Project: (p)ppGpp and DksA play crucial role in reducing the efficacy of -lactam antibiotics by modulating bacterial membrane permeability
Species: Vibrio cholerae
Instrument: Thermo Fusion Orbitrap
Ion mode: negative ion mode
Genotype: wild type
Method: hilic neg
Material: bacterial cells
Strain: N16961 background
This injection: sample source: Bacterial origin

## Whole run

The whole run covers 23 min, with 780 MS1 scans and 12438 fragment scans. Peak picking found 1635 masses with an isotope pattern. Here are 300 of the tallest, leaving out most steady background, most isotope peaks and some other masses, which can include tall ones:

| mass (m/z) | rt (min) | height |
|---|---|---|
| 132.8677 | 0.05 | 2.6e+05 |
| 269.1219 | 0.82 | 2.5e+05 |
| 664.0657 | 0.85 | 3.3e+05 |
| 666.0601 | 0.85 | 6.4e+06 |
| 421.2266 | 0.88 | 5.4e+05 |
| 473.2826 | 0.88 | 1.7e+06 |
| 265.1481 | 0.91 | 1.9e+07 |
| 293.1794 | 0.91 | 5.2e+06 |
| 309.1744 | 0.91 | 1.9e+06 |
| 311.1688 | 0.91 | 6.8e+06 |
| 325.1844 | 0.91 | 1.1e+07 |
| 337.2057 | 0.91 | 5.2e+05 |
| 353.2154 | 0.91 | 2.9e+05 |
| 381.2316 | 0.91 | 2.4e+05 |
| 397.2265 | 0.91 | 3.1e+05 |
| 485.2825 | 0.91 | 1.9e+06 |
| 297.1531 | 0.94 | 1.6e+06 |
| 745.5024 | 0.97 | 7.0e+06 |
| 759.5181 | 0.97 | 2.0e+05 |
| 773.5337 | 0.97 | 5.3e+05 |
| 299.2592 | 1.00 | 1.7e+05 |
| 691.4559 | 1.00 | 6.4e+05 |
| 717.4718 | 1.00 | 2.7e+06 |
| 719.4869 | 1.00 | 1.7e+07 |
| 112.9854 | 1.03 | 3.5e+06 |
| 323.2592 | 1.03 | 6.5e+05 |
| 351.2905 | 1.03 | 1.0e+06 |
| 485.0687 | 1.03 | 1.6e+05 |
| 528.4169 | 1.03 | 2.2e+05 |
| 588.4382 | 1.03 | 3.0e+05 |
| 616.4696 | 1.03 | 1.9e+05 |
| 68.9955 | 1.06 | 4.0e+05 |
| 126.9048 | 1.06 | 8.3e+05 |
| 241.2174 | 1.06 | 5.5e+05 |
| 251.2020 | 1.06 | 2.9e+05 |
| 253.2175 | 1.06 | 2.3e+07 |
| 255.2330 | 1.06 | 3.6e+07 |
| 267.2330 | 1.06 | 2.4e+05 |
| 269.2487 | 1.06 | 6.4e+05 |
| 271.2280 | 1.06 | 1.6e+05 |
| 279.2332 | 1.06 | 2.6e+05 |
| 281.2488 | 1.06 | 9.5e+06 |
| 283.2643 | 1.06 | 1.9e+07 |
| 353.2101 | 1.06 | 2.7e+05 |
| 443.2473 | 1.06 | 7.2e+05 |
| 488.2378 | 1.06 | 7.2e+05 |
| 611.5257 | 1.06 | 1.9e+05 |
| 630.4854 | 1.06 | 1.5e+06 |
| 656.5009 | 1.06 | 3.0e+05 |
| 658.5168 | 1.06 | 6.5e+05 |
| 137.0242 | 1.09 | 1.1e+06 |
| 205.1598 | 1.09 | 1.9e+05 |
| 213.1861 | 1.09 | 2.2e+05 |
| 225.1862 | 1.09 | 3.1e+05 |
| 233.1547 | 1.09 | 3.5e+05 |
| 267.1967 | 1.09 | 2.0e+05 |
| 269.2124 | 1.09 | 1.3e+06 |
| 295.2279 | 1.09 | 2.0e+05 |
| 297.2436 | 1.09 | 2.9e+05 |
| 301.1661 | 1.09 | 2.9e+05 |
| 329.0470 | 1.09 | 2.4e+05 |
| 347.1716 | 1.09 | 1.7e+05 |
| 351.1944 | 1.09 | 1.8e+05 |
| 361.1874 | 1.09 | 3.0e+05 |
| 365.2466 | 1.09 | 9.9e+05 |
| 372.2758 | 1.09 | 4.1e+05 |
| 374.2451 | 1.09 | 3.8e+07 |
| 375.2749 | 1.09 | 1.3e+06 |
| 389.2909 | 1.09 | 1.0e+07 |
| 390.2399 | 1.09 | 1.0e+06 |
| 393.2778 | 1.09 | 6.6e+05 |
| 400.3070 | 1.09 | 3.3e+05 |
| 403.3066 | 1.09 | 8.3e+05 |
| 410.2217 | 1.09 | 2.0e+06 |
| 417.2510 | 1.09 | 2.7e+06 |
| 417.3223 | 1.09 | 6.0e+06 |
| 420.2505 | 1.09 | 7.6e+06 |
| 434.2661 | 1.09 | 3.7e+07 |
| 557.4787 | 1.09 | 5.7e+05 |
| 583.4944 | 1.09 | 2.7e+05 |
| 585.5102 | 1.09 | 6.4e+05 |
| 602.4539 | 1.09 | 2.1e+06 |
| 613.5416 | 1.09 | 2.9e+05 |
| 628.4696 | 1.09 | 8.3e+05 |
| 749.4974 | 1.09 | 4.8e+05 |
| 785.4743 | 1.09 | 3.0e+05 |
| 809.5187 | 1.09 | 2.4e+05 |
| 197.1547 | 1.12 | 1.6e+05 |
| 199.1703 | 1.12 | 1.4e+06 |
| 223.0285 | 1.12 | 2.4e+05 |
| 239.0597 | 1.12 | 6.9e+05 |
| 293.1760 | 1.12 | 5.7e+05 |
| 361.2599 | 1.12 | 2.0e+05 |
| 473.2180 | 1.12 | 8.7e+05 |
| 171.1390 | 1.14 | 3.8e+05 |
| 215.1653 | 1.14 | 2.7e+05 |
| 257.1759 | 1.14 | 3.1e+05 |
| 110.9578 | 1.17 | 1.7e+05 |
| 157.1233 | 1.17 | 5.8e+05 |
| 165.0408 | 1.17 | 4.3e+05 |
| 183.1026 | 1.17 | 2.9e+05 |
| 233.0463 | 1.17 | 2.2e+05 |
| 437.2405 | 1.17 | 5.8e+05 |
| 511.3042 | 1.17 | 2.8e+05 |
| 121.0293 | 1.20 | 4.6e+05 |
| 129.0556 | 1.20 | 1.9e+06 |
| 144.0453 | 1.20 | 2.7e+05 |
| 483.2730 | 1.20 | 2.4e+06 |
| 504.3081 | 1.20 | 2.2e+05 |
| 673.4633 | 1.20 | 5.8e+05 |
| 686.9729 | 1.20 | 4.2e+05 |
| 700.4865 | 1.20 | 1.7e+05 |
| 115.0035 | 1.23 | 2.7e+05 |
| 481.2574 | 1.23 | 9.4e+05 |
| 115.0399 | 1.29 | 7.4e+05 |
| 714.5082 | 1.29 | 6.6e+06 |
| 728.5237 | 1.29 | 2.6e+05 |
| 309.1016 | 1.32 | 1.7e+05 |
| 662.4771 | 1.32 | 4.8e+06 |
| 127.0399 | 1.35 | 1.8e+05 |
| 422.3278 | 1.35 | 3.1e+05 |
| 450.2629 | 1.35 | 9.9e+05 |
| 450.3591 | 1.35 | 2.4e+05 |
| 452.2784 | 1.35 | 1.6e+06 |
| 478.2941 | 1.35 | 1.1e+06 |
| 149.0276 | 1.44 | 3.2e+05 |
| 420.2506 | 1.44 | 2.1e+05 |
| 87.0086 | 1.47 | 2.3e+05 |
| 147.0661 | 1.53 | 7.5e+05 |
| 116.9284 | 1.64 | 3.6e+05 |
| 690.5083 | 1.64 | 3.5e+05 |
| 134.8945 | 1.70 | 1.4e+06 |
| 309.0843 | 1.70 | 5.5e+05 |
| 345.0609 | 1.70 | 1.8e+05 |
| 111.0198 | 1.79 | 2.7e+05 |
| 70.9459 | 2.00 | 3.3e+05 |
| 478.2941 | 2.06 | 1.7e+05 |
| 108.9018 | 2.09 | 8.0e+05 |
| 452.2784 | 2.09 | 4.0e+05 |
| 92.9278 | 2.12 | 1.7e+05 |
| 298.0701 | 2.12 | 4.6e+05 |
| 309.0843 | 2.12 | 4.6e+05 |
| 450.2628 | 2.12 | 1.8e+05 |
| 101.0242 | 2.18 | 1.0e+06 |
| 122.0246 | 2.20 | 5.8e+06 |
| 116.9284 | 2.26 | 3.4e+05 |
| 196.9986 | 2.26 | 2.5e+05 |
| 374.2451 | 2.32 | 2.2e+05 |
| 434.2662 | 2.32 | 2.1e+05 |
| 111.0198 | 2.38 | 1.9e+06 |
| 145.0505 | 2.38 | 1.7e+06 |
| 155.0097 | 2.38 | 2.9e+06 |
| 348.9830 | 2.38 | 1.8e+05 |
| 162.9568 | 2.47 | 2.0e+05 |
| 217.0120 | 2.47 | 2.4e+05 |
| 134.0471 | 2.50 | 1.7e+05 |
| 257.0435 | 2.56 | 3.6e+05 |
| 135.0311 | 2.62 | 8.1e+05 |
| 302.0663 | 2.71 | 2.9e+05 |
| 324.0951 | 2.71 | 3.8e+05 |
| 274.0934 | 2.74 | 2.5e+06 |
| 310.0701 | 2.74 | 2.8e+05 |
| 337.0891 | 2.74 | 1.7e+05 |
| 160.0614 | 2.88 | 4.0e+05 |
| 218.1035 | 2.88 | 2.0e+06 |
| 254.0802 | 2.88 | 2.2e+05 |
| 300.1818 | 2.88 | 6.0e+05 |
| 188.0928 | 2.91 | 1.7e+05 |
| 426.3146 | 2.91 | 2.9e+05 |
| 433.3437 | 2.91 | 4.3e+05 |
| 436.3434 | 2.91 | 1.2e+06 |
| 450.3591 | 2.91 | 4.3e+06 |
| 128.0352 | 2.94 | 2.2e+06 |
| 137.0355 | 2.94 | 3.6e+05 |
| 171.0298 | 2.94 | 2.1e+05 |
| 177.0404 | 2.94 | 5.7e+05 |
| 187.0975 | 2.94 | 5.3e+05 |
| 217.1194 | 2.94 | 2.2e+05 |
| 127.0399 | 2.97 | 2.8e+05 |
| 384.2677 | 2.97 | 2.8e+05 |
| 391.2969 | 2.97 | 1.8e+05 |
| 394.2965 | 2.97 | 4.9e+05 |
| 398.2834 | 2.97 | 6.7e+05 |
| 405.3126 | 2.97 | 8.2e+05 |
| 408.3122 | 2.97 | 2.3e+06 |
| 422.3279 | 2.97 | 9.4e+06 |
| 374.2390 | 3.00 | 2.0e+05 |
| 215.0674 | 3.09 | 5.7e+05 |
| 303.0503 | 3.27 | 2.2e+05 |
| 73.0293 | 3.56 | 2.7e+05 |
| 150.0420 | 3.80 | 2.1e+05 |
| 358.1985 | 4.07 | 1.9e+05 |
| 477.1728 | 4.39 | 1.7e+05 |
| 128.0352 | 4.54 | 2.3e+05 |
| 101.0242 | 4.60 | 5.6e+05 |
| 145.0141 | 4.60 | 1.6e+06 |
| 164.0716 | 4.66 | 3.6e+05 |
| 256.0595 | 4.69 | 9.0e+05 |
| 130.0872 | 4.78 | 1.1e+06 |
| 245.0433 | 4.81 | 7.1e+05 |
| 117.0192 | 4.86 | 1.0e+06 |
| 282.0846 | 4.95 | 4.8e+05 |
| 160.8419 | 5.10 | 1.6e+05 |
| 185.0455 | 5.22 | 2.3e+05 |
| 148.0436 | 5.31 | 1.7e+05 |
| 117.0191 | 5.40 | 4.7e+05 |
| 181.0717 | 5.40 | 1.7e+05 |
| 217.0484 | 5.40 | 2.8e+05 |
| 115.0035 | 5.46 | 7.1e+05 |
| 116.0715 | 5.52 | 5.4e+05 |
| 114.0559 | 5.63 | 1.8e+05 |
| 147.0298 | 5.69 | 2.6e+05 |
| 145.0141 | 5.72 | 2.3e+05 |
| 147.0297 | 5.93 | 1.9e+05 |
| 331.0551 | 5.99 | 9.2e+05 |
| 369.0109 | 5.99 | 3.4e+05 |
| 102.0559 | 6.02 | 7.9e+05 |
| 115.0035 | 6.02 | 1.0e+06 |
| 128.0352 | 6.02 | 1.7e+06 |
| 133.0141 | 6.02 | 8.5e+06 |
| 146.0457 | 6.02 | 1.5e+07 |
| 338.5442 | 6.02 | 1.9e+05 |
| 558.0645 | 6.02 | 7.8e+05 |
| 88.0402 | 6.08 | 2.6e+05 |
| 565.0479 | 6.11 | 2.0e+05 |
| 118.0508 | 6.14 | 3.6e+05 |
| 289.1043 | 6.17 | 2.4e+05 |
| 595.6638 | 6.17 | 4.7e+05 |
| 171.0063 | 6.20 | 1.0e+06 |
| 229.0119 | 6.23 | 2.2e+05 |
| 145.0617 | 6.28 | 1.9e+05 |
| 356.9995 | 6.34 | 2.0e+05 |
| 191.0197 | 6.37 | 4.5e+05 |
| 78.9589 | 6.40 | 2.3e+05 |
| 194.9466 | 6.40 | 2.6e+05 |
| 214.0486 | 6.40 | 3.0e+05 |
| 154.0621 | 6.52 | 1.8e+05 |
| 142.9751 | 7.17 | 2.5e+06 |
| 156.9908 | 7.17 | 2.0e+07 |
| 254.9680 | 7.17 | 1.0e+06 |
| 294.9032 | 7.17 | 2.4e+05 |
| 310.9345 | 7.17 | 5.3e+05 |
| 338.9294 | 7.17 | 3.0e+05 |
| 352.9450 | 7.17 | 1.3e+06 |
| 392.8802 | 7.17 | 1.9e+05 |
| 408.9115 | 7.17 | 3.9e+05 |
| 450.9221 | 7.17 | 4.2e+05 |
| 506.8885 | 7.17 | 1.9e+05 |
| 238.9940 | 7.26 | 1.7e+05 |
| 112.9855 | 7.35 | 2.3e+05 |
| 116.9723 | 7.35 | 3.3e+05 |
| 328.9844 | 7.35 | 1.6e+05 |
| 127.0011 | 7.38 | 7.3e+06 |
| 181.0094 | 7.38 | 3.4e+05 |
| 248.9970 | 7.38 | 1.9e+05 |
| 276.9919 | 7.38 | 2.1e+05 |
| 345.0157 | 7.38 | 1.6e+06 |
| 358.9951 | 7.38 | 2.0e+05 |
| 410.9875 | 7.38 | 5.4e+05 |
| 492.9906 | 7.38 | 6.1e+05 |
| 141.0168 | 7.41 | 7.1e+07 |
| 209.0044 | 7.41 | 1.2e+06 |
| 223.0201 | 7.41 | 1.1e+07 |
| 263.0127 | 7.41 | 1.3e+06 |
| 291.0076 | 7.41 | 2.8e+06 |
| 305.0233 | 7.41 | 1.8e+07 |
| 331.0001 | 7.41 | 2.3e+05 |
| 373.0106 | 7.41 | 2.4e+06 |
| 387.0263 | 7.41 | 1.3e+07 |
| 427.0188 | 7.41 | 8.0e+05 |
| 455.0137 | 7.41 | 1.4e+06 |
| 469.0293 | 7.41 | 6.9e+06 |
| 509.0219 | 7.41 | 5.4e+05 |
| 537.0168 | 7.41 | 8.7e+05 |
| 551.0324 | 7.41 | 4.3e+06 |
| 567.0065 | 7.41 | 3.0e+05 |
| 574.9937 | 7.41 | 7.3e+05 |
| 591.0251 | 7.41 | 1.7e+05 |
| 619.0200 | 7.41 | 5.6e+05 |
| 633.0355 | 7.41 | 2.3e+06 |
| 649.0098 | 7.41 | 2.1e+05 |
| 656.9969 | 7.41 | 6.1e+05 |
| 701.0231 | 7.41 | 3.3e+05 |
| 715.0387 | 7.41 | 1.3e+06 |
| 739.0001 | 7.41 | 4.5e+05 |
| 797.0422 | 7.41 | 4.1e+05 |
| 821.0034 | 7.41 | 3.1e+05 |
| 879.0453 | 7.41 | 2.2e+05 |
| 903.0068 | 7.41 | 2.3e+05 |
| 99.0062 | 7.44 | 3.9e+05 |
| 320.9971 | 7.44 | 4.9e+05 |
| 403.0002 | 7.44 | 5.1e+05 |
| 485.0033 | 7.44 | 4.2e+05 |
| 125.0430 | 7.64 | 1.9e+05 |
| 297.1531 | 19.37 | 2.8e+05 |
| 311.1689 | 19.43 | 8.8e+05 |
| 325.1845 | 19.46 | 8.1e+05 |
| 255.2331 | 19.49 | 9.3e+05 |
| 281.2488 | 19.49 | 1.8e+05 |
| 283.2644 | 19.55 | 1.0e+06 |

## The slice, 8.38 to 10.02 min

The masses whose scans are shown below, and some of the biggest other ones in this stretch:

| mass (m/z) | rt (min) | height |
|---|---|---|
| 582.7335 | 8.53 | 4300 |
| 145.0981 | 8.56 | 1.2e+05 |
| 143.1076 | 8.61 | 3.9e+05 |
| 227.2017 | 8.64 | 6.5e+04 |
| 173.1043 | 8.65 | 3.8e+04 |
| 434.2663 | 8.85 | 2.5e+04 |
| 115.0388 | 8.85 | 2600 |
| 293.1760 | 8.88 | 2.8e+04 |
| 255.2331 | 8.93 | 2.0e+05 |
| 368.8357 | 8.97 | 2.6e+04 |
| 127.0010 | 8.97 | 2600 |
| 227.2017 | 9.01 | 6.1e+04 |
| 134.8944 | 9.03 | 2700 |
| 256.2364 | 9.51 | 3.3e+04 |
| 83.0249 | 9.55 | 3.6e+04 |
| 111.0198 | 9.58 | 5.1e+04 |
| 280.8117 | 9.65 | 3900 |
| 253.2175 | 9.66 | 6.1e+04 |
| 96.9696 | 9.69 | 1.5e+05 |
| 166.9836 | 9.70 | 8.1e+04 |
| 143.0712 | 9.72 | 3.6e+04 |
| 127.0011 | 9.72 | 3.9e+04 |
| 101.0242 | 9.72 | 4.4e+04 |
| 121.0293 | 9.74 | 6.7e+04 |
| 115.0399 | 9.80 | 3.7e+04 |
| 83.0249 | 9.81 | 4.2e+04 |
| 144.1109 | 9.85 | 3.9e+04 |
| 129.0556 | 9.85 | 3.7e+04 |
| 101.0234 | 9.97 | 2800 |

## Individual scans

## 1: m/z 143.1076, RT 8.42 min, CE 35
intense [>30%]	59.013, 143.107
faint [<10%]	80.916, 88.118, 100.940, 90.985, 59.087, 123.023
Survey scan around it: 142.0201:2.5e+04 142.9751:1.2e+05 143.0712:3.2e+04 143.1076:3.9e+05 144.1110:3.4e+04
Likely formula C8H16O2 ([M-H]-, ion C8H15O2-). (p = 0.95).
Fragment ions: m/z 143.107 precursor | m/z 59.013 C2H3O2- loss of C6H12
Chance of each structure for C8H16O2 [M-H]-: 25% Hexyl acetate, CCCCCCOC(C)=O | 75% none of these

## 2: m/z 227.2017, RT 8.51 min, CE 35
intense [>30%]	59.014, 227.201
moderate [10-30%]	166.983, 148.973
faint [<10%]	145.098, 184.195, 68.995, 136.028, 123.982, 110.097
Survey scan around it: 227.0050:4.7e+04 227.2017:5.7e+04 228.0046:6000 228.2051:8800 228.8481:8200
Likely formula C14H28O2 ([M-H]-, ion C14H27O2-). (p = 0.91). Class: Fatty Acyls.
Fragment ions: m/z 227.201 precursor | m/z 59.014 C2H3O2-
Chance of each structure for C14H28O2 [M-H]-: 11% Dodecyl acetate, CCCCCCCCCCCCOC(C)=O | 10% Myristic acid, CCCCCCCCCCCCCC(=O)O | 79% none of these

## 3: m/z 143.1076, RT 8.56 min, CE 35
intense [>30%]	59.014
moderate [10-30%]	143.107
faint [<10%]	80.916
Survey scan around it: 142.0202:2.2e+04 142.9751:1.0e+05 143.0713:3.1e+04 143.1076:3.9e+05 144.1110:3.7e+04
Likely formula C8H16O2 ([M-H]-, ion C8H15O2-). (p = 0.95).
Fragment ions: m/z 143.107 precursor | m/z 59.014 C2H3O2- loss of C6H12
Chance of each structure for C8H16O2 [M-H]-: 25% Hexyl acetate, CCCCCCOC(C)=O | 75% none of these

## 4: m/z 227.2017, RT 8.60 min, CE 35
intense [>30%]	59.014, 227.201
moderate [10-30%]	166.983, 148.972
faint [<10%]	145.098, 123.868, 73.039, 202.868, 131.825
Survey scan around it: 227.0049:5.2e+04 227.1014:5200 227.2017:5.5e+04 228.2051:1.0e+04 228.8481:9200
Likely formula C14H28O2 ([M-H]-, ion C14H27O2-). (p = 0.93). Class: Fatty Acyls.
Fragment ions: m/z 227.201 precursor | m/z 59.014 C2H3O2-
Chance of each structure for C14H28O2 [M-H]-: 11% Dodecyl acetate, CCCCCCCCCCCCOC(C)=O | 10% Myristic acid, CCCCCCCCCCCCCC(=O)O | 79% none of these

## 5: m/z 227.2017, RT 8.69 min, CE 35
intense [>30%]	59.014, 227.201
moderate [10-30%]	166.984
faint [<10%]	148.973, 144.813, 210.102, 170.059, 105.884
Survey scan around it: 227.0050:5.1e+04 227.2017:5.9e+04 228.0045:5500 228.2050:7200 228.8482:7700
Likely formula C14H28O2 ([M-H]-, ion C14H27O2-). (p = 0.93). Class: Fatty Acyls.
Fragment ions: m/z 227.201 precursor | m/z 59.014 C2H3O2-
Chance of each structure for C14H28O2 [M-H]-: 11% Dodecyl acetate, CCCCCCCCCCCCOC(C)=O | 10% Myristic acid, CCCCCCCCCCCCCC(=O)O | 79% none of these

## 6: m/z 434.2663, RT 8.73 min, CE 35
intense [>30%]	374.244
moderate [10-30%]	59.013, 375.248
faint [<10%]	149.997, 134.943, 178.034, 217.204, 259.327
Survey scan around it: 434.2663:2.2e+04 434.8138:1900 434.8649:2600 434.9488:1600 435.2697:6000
The ion is C23H36N3O5-. (p = 0.90).
Fragment ions: m/z 374.244 C21H32N3O3- loss of C2H4O2 | m/z 59.013 C2H3O2-

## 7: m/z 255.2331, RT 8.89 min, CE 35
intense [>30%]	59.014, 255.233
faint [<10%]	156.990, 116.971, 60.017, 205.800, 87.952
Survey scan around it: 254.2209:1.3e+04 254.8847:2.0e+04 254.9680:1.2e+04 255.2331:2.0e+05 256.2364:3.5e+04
Likely formula C16H32O2 ([M-H]-, ion C16H31O2-). (p = 0.94). Class: Fatty Acyls.
Fragment ions: m/z 255.233 precursor | m/z 59.014 C2H3O2-

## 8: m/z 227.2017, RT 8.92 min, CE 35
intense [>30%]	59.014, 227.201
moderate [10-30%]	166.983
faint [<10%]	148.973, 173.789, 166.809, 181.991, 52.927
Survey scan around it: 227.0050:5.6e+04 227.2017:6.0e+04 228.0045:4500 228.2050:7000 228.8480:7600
Likely formula C14H28O2 ([M-H]-, ion C14H27O2-). (p = 0.93). Class: Fatty Acyls.
Fragment ions: m/z 227.201 precursor | m/z 59.014 C2H3O2-
Chance of each structure for C14H28O2 [M-H]-: 11% Dodecyl acetate, CCCCCCCCCCCCOC(C)=O | 10% Myristic acid, CCCCCCCCCCCCCC(=O)O | 79% none of these

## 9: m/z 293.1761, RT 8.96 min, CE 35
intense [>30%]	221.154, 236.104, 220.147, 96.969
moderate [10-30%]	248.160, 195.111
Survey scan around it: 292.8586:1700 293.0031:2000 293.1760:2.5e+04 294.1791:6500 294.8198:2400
The ion is C17H25O4-. (p = 1.00).
Fragment ions: m/z 236.104 C13H16O4-• | m/z 221.154 C14H21O2- loss of C3H4O2 | m/z 220.147 C14H20O2-•

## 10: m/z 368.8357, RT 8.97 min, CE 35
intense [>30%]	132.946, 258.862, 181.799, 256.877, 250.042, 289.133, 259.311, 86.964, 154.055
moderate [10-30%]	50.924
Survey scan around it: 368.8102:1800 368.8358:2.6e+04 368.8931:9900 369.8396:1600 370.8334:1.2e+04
Likely inorganic or metal-containing ion. (p = 0.65)

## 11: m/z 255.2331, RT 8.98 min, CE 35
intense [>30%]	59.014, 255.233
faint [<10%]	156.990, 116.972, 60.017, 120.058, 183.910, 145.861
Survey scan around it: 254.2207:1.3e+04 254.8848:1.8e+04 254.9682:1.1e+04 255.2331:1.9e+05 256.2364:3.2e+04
Likely formula C16H32O2 ([M-H]-, ion C16H31O2-). (p = 0.94). Class: Fatty Acyls.
Fragment ions: m/z 255.233 precursor | m/z 59.014 C2H3O2-

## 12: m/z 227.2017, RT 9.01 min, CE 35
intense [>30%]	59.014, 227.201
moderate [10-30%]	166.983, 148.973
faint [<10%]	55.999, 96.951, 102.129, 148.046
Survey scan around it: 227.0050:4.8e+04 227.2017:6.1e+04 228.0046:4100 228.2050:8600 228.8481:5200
Likely formula C14H28O2 ([M-H]-, ion C14H27O2-). (p = 0.93). Class: Fatty Acyls.
Fragment ions: m/z 227.201 precursor | m/z 59.014 C2H3O2-
Chance of each structure for C14H28O2 [M-H]-: 11% Dodecyl acetate, CCCCCCCCCCCCOC(C)=O | 10% Myristic acid, CCCCCCCCCCCCCC(=O)O | 79% none of these

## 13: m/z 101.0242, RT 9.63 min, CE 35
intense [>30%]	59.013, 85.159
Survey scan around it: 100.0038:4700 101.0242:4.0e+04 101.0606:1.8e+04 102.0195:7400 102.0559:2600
The ion is C4H5O3-. A better scan would help confirm this. (p = 0.93).
Fragment ions: m/z 59.013 C2H3O2- loss of C2H2O

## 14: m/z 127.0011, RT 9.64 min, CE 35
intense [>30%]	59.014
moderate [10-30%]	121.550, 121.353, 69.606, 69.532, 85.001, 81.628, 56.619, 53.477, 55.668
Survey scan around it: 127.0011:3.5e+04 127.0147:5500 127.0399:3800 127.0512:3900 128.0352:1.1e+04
Likely formula C5H4O4 ([M-H]-, ion C5H3O4-). Some main peaks are unassigned, so the spectrum may be mixed.

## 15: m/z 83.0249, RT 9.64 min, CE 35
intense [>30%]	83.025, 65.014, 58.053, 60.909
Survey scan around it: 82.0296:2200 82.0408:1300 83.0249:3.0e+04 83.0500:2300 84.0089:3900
Ion formula probably C3H3N2O-. A better scan would help confirm this.

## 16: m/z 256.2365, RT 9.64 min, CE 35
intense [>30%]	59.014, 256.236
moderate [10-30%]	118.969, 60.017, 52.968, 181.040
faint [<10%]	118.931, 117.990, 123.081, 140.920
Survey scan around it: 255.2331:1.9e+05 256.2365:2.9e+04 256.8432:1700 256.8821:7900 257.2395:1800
Likely formula C16H32O2 ([M-H]-, ion C16H31O2-). The selected precursor is its M+1 isotope peak. (p = 0.70)

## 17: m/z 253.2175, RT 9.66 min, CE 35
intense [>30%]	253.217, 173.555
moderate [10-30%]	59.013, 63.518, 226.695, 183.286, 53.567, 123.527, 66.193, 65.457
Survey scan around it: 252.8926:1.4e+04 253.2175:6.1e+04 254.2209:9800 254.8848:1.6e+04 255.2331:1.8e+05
Ion formula probably C16H29O2-. A better scan would help confirm this. Some main peaks are unassigned, so the spectrum may be mixed.

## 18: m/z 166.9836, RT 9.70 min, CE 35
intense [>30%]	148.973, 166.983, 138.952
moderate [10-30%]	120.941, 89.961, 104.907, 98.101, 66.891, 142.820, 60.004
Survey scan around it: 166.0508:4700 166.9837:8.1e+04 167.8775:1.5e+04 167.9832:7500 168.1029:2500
Likely inorganic or metal-containing ion. (p = 0.65)

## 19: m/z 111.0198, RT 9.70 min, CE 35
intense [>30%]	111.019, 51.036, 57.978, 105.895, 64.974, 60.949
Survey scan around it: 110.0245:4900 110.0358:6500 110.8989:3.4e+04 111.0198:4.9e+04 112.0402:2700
Likely inorganic or metal-containing ion. (p = 0.65)

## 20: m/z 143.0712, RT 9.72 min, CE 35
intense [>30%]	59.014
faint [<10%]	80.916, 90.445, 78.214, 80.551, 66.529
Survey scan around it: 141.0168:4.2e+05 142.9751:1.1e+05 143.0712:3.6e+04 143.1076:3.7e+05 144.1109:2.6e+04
Likely formula C7H12O3 ([M-H]-, ion C7H11O3-). (p = 0.70) The spectrum may be mixed.
Fragment ions: m/z 59.014 C2H3O2- loss of C5H8O

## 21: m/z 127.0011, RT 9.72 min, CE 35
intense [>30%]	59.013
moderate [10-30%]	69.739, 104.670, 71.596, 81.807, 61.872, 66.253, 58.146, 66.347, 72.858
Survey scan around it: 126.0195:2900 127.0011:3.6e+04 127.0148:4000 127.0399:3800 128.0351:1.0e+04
The ion is C3H4NaO4-. Another ion of the same compound would help confirm this. Some main peaks are unassigned, so the spectrum may be mixed.

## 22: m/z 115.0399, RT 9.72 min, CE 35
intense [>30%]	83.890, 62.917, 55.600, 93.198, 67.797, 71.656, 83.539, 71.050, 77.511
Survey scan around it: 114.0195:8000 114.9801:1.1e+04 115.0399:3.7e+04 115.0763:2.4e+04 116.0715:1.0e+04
Ion formula probably C5H7O3-. A better scan would help confirm this. Some main peaks are unassigned, so the spectrum may be mixed. The spectrum may be mixed.

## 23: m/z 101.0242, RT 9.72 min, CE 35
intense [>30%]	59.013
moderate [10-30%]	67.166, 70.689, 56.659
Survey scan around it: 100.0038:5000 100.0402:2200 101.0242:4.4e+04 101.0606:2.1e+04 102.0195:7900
The ion is C4H5O3-. A better scan would help confirm this. (p = 0.96).
Fragment ions: m/z 59.013 C2H3O2- loss of C2H2O

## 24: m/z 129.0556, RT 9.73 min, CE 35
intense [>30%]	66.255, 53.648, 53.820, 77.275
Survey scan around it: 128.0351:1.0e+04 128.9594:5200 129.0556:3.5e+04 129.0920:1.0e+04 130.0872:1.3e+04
Ion formula probably C6H9O3-. A better scan would help confirm this. Some main peaks are unassigned, so the spectrum may be mixed.

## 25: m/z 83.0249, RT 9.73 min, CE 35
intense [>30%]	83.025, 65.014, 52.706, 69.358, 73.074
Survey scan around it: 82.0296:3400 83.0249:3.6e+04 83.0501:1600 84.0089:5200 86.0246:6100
Ion formula probably C3H3N2O-. A better scan would help confirm this.

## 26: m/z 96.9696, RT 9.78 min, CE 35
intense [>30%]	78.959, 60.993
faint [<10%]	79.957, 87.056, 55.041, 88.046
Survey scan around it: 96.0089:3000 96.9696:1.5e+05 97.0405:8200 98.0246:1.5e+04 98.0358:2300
Precursor loses H2O to 78.959, HCl to 60.993.

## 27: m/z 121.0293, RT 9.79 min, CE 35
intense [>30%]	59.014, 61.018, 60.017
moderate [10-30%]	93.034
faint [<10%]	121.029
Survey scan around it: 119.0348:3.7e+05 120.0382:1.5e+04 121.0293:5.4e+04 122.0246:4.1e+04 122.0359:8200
Likely formula C7H6O2 ([M-H]-, ion C7H5O2-).

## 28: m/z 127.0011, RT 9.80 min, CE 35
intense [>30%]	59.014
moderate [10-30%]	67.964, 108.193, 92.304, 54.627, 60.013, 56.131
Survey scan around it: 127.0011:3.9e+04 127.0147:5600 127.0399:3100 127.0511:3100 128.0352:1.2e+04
Ion formula probably C3H4NaO4-. Another ion of the same compound would help confirm this. (p = 0.66).
Fragment ions: m/z 59.014 C2H3O2- loss of CHNaO2

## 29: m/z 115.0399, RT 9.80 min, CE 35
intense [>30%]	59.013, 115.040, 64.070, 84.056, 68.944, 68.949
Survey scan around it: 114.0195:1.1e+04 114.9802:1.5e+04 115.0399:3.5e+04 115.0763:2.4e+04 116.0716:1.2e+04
The ion is C5H7O3-. A better scan would help confirm this. Some main peaks are unassigned, so the spectrum may be mixed. The spectrum may be mixed.

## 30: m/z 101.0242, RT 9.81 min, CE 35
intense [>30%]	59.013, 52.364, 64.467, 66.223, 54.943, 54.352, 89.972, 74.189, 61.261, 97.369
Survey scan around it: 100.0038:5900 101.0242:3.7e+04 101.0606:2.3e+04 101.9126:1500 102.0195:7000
The ion is C4H5O3-. A better scan would help confirm this. Some main peaks are unassigned, so the spectrum may be mixed.

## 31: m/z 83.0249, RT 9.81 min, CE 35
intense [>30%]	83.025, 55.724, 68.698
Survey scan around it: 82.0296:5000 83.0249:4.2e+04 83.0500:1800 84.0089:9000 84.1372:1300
Ion formula probably C3H3N2O-. A better scan would help confirm this. Some main peaks are unassigned, so the spectrum may be mixed.

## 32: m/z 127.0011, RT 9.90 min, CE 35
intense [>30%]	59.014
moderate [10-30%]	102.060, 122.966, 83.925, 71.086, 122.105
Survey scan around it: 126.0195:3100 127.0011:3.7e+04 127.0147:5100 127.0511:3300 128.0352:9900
Ion formula probably C3H4NaO4-. Another ion of the same compound would help confirm this. (p = 0.77).
Fragment ions: m/z 59.014 C2H3O2- loss of CHNaO2

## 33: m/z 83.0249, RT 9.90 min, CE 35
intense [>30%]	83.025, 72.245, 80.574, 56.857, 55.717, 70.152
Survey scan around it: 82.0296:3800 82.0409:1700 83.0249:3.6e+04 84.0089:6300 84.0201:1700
Ion formula probably C3H3N2O-. A better scan would help confirm this. Some main peaks are unassigned, so the spectrum may be mixed.

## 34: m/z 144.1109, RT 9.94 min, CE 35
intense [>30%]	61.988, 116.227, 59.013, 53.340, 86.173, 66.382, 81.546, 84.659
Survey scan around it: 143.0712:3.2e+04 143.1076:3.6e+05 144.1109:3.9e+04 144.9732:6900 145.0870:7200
Ion formula probably C8H15O2-. The selected precursor is its M+1 isotope peak.

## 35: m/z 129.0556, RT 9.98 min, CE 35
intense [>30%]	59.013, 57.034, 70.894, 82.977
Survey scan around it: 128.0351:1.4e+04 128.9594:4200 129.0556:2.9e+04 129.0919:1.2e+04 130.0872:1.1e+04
Ion formula probably C6H9O3-. (p = 0.89).
Fragment ions: m/z 59.013 C2H3O2- loss of C4H6O | m/z 57.034 C3H5O- loss of C3H4O2

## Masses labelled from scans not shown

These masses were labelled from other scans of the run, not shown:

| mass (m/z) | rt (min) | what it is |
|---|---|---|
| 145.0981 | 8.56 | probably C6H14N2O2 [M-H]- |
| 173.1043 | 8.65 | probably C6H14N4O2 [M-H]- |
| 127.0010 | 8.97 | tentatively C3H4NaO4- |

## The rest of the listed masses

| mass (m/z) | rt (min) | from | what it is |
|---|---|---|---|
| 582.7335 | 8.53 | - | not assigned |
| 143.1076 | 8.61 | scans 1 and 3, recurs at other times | probably C8H16O2 [M-H]- (perhaps background, or a peak's tail) |
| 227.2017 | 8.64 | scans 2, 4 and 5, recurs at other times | probably C14H28O2 [M-H]- (perhaps background, or a peak's tail) |
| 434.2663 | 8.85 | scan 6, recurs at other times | C23H36N3O5- (perhaps background, or a peak's tail) |
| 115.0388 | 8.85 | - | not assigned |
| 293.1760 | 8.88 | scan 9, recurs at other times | C17H25O4- (perhaps background, or a peak's tail) |
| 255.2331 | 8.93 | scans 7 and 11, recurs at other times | probably C16H32O2 [M-H]- (perhaps background, or a peak's tail) |
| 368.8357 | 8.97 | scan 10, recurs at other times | probably an inorganic or metal-containing ion (perhaps background, or a peak's tail) |
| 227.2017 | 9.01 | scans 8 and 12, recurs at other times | probably C14H28O2 [M-H]- (perhaps background, or a peak's tail) |
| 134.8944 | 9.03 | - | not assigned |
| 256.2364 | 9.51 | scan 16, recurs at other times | perhaps an isotope peak of C16H31O2- (perhaps background, or a peak's tail) |
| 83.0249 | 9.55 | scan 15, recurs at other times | tentatively C3H3N2O- (perhaps background, or a peak's tail) |
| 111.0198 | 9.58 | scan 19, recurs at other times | probably an inorganic or metal-containing ion (perhaps background, or a peak's tail) |
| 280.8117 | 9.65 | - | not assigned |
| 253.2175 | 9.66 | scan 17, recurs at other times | tentatively C16H29O2- (the spectrum may be mixed) (perhaps background, or a peak's tail) |
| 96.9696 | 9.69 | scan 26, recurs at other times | not assigned (perhaps background, or a peak's tail) |
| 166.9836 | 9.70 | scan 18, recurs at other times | probably an inorganic or metal-containing ion (perhaps background, or a peak's tail) |
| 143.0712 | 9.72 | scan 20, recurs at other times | probably C7H12O3 [M-H]- (the spectrum may be mixed) (perhaps background, or a peak's tail) |
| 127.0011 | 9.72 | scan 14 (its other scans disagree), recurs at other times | probably C5H4O4 [M-H]- (the spectrum may be mixed) (perhaps background, or a peak's tail) |
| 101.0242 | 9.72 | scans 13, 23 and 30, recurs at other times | probably C4H5O3- (perhaps background, or a peak's tail) |
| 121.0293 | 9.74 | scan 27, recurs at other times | probably C7H6O2 [M-H]- (perhaps background, or a peak's tail) |
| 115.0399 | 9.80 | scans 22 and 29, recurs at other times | tentatively C5H7O3- (the spectrum may be mixed) (perhaps background, or a peak's tail) |
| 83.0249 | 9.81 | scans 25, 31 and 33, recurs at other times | tentatively C3H3N2O- (perhaps background, or a peak's tail) |
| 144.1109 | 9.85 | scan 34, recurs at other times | perhaps an isotope peak of C8H15O2- (perhaps background, or a peak's tail) |
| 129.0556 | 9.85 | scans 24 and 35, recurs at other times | tentatively C6H9O3- (the spectrum may be mixed) (perhaps background, or a peak's tail) |
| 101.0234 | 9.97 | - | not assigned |